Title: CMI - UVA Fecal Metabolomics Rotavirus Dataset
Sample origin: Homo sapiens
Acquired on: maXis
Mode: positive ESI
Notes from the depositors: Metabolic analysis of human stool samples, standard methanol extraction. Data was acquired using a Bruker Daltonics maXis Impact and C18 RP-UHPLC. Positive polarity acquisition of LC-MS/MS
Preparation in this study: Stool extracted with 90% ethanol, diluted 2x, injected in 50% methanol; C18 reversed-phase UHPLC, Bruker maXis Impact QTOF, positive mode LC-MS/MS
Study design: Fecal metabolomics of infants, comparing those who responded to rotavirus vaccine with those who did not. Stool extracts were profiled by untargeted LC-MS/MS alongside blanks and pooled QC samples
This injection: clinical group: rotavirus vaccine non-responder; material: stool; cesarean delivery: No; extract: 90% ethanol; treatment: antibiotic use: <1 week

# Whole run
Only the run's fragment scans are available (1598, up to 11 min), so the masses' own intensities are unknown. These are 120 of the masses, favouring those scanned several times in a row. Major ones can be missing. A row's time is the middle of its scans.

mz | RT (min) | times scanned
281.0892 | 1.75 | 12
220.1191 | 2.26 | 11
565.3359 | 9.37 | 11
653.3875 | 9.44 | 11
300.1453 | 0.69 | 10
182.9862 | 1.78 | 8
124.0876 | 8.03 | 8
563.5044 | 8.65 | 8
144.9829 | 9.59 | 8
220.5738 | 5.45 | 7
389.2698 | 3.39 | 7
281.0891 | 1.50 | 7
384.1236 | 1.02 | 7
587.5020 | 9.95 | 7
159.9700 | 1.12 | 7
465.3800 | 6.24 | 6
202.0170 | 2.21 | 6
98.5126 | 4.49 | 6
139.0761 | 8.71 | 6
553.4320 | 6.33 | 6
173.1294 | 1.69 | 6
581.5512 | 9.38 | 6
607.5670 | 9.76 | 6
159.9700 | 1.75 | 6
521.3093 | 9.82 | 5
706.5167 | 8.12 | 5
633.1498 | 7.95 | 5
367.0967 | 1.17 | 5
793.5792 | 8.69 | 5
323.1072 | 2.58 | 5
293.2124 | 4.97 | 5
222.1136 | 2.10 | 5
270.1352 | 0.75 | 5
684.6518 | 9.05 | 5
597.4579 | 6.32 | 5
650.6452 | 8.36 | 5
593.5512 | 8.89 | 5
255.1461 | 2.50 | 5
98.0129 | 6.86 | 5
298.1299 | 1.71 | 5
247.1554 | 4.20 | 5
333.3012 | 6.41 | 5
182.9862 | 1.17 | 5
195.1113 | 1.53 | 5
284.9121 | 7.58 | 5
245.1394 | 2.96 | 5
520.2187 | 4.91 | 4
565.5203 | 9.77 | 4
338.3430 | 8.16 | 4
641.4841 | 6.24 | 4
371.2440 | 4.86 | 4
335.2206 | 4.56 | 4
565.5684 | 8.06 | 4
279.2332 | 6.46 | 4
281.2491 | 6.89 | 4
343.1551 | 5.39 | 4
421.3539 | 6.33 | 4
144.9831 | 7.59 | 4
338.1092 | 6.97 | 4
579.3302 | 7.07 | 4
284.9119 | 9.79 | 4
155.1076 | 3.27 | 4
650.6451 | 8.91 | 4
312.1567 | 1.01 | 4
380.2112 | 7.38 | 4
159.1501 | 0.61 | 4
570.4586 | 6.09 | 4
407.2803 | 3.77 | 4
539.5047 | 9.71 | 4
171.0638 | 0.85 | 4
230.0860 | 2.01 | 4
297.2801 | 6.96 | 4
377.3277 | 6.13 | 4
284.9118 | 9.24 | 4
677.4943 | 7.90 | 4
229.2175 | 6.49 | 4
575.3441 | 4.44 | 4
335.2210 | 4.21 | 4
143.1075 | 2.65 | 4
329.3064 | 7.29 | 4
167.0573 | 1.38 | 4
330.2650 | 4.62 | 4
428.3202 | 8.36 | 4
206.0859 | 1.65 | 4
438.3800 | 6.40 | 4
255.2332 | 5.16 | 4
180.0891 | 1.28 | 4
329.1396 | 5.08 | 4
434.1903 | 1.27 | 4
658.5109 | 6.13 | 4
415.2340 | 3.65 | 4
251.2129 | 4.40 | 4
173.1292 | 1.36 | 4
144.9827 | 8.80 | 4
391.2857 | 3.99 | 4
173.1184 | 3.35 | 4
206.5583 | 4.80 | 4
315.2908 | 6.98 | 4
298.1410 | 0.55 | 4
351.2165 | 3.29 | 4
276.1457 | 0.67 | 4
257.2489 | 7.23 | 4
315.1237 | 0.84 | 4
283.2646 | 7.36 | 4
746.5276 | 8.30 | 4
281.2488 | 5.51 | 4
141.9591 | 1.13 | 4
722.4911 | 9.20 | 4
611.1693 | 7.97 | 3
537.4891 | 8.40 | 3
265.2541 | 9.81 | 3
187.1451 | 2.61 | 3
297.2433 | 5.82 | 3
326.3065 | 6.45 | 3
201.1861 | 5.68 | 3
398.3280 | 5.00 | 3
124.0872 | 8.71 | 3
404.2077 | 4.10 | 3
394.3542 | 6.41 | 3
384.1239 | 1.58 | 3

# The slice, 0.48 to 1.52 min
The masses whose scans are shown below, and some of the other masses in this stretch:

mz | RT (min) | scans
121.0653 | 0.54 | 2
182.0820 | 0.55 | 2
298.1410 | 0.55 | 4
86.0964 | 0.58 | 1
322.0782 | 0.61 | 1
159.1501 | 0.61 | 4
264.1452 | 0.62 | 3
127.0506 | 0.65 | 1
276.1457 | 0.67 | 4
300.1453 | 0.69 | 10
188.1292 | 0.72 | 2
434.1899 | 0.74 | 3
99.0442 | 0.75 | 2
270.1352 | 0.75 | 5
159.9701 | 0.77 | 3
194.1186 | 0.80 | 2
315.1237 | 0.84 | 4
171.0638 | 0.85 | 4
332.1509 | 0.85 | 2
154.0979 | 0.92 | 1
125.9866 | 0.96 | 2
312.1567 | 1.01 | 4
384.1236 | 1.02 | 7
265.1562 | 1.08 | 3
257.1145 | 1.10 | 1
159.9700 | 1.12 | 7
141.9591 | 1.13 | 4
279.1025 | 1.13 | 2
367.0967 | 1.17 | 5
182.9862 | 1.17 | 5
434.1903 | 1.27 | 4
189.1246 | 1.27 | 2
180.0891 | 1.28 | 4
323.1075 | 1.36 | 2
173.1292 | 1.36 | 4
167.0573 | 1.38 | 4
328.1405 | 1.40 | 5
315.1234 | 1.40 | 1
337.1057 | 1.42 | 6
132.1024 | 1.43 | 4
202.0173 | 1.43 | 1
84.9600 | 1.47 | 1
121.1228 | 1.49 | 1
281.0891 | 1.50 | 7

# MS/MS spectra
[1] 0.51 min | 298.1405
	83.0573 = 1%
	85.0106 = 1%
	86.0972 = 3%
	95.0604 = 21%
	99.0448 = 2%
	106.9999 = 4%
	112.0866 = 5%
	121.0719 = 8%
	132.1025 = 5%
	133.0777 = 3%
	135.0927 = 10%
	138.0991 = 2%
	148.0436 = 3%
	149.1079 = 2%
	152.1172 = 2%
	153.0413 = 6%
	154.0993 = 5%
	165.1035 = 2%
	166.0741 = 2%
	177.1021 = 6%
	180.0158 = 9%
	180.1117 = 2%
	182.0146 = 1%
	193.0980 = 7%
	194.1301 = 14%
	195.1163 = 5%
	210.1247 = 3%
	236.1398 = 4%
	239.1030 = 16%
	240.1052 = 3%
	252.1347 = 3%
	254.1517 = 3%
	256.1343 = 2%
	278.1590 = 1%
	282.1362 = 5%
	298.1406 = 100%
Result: Ion formula probably C13H20N3O5+. (p = 0.71).
Assigned peaks:
- 298.1406: precursor
- 254.1517: C12H20N3O3+ (CO2 lost)
- 252.1347: C12H18N3O3+ (CH2O2 lost)
- 239.1030: C11H15N2O4+ (C2H5NO lost)
- 236.1398: C12H18N3O2+ (CH2O3 lost)
- 210.1247: C10H16N3O2+ (C3H4O3 lost)
- 194.1301: C10H16N3O+ (C3H4O4 lost)
- 193.0980: C10H13N2O2+ (C3H7NO3 lost)
- 177.1021: C10H13N2O+ (C3H7NO4 lost)
- 165.1035: C9H13N2O+ (C4H7NO4 lost)
- 149.1079: C9H13N2+ (C4H7NO5 lost)
- 135.0927: C8H11N2+ (C5H9NO5 lost)
- 132.1025: C6H14NO2+ (C7H6N2O3 lost)
- 112.0866: C5H10N3+ (C8H10O5 lost)
- 99.0448: C5H7O2+ (C8H13N3O3 lost)
- 95.0604: C5H7N2+
- 86.0972: C5H12N+

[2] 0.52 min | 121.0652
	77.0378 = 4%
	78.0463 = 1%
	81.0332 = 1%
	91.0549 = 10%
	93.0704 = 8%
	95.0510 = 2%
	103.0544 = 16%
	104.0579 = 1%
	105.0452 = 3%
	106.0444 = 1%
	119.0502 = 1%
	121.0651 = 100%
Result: Ion formula C8H9O+; adduct and structure open. (p = 1.00).
Assigned peaks:
- 121.0651: precursor
- 103.0544: C8H7+ (H2O lost)
- 93.0704: C7H9+ (CO lost)
- 91.0549: C7H7+ (CH2O lost)

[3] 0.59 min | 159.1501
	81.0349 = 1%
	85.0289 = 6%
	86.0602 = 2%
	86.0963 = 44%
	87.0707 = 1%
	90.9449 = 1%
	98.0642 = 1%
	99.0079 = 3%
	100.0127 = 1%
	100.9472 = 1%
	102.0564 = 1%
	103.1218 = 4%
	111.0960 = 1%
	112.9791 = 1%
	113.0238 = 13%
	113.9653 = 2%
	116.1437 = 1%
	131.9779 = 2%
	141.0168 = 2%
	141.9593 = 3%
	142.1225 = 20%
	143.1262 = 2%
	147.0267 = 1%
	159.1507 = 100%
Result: C8H19N2O+; most likely C8H18N2O as [M+H]+. No structure assigned. (p = 0.93).
Chance of each structure for C8H18N2O [M+H]+:
- 0.09 C3:0 Cadaverine, CCC(=O)NCCCCCN
- 0.04 CC(=O)CNCCCCCN (in silico)
- 0.87 other
Assigned peaks:
- 159.1507: precursor
- 142.1225: C8H16NO+ (NH3 lost)
- 86.0963: C5H12N+ (C3H7NO lost)
- 86.0602: C4H8NO+ (C4H11N lost)

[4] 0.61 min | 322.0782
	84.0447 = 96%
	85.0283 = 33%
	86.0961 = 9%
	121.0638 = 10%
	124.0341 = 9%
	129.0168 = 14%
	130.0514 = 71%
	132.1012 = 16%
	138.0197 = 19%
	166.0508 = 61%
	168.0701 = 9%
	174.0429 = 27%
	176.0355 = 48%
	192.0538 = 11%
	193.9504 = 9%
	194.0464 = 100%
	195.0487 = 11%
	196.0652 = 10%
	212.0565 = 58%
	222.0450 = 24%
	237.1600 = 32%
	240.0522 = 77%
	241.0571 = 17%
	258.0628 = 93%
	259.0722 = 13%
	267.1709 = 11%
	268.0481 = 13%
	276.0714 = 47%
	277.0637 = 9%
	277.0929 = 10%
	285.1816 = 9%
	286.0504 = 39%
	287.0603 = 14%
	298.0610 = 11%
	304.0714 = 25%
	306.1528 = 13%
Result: C11H16NO10+; most likely C11H15NO10 as [M+H]+. No structure assigned. (p = 0.95). Likely class: Carboxylic acids and derivatives.
Chance of each structure for C11H15NO10 [M+H]+:
- 0.37 O=C(O)CCC(NC(=O)CC(O)(CC(=O)O)C(=O)O)C(=O)O
- 0.11 O=C(O)CCC(NC(=O)C(O)(CC(=O)O)CC(=O)O)C(=O)O
- 0.06 NC(CCC(=O)O)C(=O)OC(CC(=O)O)(CC(=O)O)C(=O)O
- 0.46 other
Assigned peaks:
- 276.0714: C10H14NO8+ (CH2O2 lost)
- 258.0628: C10H12NO7+ (CH2O2 + H2O lost)
- 240.0522: C10H10NO6+
- 212.0565: C9H10NO5+ (C2H6O5 lost)
- 194.0464: C9H8NO4+
- 176.0355: C9H6NO3+
- 166.0508: C8H8NO3+ (C3H8O7 lost)
- 138.0197: C6H4NO3+ (C5H12O7 lost)
- 86.0961: C5H12N+
- 85.0283: C4H5O2+
- 84.0447: C4H6NO+

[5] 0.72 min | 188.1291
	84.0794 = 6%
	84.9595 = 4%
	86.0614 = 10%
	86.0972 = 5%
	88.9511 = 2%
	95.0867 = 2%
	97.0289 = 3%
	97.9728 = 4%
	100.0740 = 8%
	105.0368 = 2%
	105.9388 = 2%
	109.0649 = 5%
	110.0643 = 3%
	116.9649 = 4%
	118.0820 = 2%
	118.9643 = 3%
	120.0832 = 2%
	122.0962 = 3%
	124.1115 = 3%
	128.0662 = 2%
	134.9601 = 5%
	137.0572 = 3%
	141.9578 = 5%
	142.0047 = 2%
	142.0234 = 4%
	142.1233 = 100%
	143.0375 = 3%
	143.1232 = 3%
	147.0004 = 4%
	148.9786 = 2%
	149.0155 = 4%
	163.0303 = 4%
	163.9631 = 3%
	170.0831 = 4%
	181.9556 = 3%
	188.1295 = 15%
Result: C9H18NO3+; most likely C9H17NO3 as [M+H]+. No structure assigned. (p = 0.93). Likely class: Carboxylic acids and derivatives.
Assigned peaks:
- 188.1295: precursor
- 142.1233: C8H16NO+ (CH2O2 lost)
- 109.0649: C7H9O+
- 86.0972: C5H12N+ (C4H6O3 lost)

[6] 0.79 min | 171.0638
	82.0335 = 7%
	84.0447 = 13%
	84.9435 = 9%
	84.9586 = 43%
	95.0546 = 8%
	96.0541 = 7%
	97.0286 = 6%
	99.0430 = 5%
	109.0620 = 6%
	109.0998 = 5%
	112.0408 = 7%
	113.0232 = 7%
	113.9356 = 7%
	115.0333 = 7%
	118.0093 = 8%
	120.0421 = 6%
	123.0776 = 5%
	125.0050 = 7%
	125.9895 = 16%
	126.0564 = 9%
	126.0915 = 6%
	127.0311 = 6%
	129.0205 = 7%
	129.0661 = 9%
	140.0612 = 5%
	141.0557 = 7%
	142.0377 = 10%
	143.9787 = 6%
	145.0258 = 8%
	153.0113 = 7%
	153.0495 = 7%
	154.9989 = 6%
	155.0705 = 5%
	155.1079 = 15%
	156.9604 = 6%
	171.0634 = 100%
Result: Ion formula probably C6H12NaO4+. Another ion of the same compound would help confirm this.

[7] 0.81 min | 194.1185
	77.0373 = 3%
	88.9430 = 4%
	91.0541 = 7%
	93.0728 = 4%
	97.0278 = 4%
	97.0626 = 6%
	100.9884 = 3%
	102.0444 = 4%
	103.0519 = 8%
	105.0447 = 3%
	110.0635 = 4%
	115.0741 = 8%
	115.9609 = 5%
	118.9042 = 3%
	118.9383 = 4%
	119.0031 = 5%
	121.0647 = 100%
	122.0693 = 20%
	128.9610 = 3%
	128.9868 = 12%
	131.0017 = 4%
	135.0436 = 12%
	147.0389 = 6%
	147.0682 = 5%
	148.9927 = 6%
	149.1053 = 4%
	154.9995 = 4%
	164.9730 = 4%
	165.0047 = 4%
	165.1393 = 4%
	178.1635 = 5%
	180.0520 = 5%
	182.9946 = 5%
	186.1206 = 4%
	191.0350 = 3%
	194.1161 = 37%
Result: Ion formula C11H16NO2+; adduct and structure open. (p = 1.00).
Assigned peaks:
- 194.1161: precursor
- 135.0436: C8H7O2+ (C3H9N lost)
- 121.0647: C8H9O+ (C3H7NO lost)
- 97.0278: C5H5O2+ (C6H11N lost)
- 91.0541: C7H7+ (C4H9NO2 lost)

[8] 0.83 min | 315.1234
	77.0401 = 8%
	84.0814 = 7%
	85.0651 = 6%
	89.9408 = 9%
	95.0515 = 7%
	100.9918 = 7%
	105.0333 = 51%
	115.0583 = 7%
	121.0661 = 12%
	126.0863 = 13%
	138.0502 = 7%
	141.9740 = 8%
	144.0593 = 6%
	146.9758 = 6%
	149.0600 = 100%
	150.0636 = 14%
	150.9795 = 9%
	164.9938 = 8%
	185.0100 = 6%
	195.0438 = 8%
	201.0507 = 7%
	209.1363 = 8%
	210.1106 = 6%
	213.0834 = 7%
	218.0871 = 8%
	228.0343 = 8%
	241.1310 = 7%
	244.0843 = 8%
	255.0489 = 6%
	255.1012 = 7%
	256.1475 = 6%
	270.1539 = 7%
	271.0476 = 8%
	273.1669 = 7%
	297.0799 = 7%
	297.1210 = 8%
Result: Likely Diethylene glycol dibenzoate, O=C(OCCOCCOC(=O)c1ccccc1)c1ccccc1 or a close isomer (C18H18O5, [M+H]+). (p = 0.75).
Chance of each structure for C18H18O5 [M+H]+:
- 0.43 Diethylene glycol dibenzoate, O=C(OCCOCCOC(=O)c1ccccc1)c1ccccc1
- 0.57 other
Assigned peaks:
- 255.1012: C16H15O3+ (C2H4O2 lost)
- 195.0438: C13H7O2+ (C5H12O3 lost)
- 149.0600: C9H9O2+ (C9H10O3 lost)
- 121.0661: C8H9O+ (C10H10O4 lost)
- 105.0333: C7H5O+
- 85.0651: C5H9O+

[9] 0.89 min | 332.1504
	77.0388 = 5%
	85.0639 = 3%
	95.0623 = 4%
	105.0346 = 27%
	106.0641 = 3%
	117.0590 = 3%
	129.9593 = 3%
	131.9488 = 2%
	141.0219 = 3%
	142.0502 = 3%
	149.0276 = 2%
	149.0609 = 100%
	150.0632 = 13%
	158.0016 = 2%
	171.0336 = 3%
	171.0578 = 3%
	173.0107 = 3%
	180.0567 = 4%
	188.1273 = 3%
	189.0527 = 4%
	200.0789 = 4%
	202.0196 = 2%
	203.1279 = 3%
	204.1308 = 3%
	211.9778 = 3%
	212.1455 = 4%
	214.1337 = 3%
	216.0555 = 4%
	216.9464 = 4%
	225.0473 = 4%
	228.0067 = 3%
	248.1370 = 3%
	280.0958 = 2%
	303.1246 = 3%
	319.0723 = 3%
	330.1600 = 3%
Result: Comes out with scan 8, and the two masses fit one molecule, C18H18O5, as [M+H]+ there and [M+NH4]+ here. That would make the ion C18H22NO5+.
Assigned peaks:
- 149.0609: C9H9O2+ (C9H13NO3 lost)
- 105.0346: C7H5O+
- 77.0388: C6H5+

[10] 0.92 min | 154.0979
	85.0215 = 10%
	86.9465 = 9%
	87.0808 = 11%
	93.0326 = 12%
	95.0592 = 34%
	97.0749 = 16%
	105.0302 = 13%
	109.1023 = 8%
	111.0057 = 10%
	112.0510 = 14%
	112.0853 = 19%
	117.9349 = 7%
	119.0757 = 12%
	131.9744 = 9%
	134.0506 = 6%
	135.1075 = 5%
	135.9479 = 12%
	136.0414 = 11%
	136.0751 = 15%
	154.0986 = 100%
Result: C7H12N3O+; most likely C7H11N3O as [M+H]+. No structure assigned.

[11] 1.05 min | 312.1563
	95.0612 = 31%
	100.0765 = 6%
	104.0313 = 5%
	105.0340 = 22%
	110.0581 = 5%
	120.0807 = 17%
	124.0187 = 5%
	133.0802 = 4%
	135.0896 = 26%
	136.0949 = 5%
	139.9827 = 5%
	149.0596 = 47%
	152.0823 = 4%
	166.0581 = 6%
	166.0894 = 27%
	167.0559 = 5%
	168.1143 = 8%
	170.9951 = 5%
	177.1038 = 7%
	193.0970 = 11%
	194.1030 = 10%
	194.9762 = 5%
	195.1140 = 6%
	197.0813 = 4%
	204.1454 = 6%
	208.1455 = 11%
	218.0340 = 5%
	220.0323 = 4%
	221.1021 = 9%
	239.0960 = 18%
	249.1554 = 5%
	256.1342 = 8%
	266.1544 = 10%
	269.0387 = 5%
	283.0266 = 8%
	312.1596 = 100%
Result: By mass alone: 152.0823 C7H10N3O+, 120.0807 C8H10N+, 100.0765 C5H10NO+, 95.0612 C5H7N2+. Commonly read as 120.0807 (phenylalanine immonium), though other structures fit. No confident formula. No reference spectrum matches.

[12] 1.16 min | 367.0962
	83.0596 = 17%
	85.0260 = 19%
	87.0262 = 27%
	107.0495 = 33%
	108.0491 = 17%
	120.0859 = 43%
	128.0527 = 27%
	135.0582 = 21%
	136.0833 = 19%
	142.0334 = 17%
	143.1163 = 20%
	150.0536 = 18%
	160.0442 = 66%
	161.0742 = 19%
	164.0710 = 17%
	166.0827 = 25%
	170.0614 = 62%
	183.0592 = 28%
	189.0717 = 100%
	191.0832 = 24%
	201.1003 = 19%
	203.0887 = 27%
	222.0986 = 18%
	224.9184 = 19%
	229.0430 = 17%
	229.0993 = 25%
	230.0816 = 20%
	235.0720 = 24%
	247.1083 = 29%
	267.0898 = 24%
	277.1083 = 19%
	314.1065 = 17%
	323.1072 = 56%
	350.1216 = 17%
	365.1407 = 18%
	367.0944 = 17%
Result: Mass differences fit CO2 to 323.1072. No confident formula. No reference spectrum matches.

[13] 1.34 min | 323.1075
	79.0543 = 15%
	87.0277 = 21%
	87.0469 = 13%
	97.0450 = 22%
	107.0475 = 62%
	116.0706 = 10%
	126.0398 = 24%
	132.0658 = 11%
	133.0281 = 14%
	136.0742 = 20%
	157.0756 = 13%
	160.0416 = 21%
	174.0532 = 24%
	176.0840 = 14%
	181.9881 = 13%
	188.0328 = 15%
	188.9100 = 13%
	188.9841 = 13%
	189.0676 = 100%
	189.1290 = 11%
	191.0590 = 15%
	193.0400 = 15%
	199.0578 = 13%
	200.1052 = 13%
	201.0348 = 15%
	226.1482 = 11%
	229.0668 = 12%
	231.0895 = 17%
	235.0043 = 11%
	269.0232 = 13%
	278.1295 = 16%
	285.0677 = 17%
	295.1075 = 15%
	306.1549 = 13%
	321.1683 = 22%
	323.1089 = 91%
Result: By mass alone: 132.0658 C5H10NO3+, 116.0706 C5H10NO2+, 79.0543 C6H7+. No confident formula. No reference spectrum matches.

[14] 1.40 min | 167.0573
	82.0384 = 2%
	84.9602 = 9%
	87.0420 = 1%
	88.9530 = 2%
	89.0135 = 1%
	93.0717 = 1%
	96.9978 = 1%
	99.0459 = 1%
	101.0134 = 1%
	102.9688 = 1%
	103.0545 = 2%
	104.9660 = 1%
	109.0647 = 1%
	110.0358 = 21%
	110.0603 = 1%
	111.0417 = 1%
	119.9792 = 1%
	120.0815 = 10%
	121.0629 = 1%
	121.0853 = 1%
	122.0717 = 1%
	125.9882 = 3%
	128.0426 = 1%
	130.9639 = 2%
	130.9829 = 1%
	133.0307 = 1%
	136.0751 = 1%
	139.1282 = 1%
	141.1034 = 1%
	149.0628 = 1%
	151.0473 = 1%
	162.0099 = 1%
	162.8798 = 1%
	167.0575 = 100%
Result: Tentatively 1-Methylxanthine, Cn1c(=O)[nH]c2nc[nH]c2c1=O (C6H6N4O2, [M+H]+).

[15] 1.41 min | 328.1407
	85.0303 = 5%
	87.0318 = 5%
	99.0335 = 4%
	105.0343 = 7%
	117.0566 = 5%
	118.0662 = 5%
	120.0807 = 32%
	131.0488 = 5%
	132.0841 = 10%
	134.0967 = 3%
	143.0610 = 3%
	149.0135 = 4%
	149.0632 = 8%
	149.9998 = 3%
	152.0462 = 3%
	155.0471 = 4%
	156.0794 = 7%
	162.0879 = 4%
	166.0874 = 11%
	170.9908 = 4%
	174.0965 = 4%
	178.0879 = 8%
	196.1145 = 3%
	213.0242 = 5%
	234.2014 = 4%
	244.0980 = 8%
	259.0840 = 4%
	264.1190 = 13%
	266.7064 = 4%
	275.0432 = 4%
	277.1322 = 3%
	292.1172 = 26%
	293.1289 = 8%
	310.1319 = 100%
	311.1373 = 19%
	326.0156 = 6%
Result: Ion formula C15H22NO7+; adduct and structure open.

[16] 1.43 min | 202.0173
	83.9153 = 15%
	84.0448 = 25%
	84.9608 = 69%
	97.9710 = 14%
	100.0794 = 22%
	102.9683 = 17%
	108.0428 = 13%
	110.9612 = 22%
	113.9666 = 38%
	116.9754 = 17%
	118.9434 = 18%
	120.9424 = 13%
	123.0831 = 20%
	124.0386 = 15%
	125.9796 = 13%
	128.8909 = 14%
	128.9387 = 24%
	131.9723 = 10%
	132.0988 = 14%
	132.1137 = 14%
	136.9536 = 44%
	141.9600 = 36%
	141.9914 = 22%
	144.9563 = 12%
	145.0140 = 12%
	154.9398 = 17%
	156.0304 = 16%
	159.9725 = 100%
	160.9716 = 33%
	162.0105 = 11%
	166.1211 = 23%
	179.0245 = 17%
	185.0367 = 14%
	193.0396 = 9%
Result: Reads as inorganic or metal-containing ion. (p = 0.65)

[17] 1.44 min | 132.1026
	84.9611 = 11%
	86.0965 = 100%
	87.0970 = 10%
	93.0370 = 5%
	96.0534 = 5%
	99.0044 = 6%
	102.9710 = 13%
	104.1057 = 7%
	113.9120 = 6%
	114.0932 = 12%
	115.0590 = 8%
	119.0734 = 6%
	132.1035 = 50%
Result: C6H14NO2+; most likely C6H13NO2 as [M+H]+. No structure assigned. (p = 0.88). Likely class: Carboxylic acids and derivatives. This scan alone may not settle the call.
Chance of each structure for C6H13NO2 [M+H]+:
- 0.15 Leucine, CC(C)CC(N)C(=O)O
- 0.04 Isoleucine, CCC(C)C(N)C(=O)O
- 0.03 N-Methylvaline, CNC(C(=O)O)C(C)C
- 0.78 other
Assigned peaks:
- 132.1035: precursor
- 86.0965: C5H12N+ (CH2O2 lost)

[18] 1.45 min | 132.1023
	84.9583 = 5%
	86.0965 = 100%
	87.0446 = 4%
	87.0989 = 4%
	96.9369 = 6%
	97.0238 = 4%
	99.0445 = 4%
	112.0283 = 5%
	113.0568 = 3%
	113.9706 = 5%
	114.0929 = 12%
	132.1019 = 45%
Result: C6H14NO2+; most likely C6H13NO2 as [M+H]+. No structure assigned. (p = 0.88). Likely class: Carboxylic acids and derivatives. This scan alone may not settle the call.
Chance of each structure for C6H13NO2 [M+H]+:
- 0.15 Leucine, CC(C)CC(N)C(=O)O
- 0.04 Isoleucine, CCC(C)C(N)C(=O)O
- 0.03 N-Methylvaline, CNC(C(=O)O)C(C)C
- 0.78 other
Assigned peaks:
- 132.1019: precursor
- 86.0965: C5H12N+ (CH2O2 lost)

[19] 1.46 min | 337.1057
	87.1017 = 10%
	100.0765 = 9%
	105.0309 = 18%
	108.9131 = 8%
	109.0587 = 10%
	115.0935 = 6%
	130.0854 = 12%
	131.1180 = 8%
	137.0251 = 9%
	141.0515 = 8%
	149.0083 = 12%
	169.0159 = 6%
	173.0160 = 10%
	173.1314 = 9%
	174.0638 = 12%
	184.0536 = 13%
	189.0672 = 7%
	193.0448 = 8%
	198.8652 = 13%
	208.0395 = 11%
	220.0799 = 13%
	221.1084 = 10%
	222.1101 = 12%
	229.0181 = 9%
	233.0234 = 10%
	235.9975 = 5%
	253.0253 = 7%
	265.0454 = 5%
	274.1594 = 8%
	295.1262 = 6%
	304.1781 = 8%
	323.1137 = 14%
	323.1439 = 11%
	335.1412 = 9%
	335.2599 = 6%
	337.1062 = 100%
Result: Ion formula C18H18NaO5+; adduct and structure open. Another ion of the same compound would help confirm this.

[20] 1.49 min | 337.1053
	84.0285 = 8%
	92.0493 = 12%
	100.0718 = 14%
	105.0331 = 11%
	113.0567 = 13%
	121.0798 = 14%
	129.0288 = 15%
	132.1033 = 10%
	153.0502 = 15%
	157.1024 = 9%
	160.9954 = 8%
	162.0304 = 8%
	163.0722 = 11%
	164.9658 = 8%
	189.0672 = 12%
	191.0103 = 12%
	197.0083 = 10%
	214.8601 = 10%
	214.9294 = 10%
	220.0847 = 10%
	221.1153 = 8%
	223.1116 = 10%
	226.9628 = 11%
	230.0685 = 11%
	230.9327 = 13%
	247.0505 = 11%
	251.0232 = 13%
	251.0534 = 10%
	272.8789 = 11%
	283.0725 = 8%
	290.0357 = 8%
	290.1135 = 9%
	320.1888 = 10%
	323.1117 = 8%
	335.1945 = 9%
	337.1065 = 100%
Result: Ion formula probably C18H18NaO5+. Another ion of the same compound would help confirm this.

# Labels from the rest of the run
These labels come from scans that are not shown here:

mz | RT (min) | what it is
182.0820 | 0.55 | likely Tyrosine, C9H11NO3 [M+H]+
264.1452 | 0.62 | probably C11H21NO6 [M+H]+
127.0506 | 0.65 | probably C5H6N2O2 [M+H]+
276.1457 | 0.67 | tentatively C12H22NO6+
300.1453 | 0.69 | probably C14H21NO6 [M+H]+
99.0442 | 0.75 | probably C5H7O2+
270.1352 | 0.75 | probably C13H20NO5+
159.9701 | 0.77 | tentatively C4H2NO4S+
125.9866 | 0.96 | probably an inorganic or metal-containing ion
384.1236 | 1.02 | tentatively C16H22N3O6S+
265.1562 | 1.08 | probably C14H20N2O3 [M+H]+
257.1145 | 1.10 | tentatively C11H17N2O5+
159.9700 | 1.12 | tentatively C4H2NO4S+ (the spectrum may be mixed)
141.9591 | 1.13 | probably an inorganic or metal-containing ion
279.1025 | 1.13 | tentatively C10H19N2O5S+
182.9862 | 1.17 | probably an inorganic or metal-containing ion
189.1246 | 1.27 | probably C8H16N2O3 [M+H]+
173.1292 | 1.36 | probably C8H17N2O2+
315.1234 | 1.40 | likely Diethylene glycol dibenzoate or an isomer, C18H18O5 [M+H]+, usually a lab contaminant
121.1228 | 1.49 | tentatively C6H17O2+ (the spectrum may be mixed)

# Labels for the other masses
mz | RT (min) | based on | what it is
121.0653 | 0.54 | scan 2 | C8H9O+
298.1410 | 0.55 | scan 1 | tentatively C13H20N3O5+
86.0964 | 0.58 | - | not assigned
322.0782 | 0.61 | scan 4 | probably C11H15NO10 [M+H]+
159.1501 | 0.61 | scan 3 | probably C8H18N2O [M+H]+
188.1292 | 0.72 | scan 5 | probably C9H17NO3 [M+H]+
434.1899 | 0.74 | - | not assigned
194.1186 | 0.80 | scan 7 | C11H16NO2+
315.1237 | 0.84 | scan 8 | likely Diethylene glycol dibenzoate or an isomer, C18H18O5 [M+H]+, usually a lab contaminant
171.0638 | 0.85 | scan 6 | tentatively C6H12NaO4+
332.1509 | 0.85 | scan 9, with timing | probably [M+NH4]+ of the molecule that gives 315.1237 (likely Diethylene glycol dibenzoate or an isomer), usually a lab contaminant
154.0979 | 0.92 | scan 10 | probably C7H11N3O [M+H]+
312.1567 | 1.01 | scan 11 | not assigned
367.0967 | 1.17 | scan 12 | not assigned
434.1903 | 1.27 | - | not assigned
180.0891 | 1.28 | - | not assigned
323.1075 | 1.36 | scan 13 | not assigned
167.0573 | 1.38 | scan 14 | tentatively 1-Methylxanthine, C6H6N4O2 [M+H]+
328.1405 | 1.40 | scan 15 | probably C15H22NO7+
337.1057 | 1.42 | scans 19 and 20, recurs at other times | probably C18H18NaO5+ (perhaps background, or a peak's tail)
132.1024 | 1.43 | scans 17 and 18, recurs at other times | probably C6H13NO2 [M+H]+ (perhaps background, or a peak's tail)
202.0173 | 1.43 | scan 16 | probably an inorganic or metal-containing ion
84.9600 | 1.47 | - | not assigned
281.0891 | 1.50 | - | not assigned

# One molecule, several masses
- At 0.84 min, 2 masses probably come from one molecule, likely Diethylene glycol dibenzoate or an isomer (C18H18O5), usually a lab contaminant: 315.1237 [M+H]+ and 332.1509 [M+NH4]+.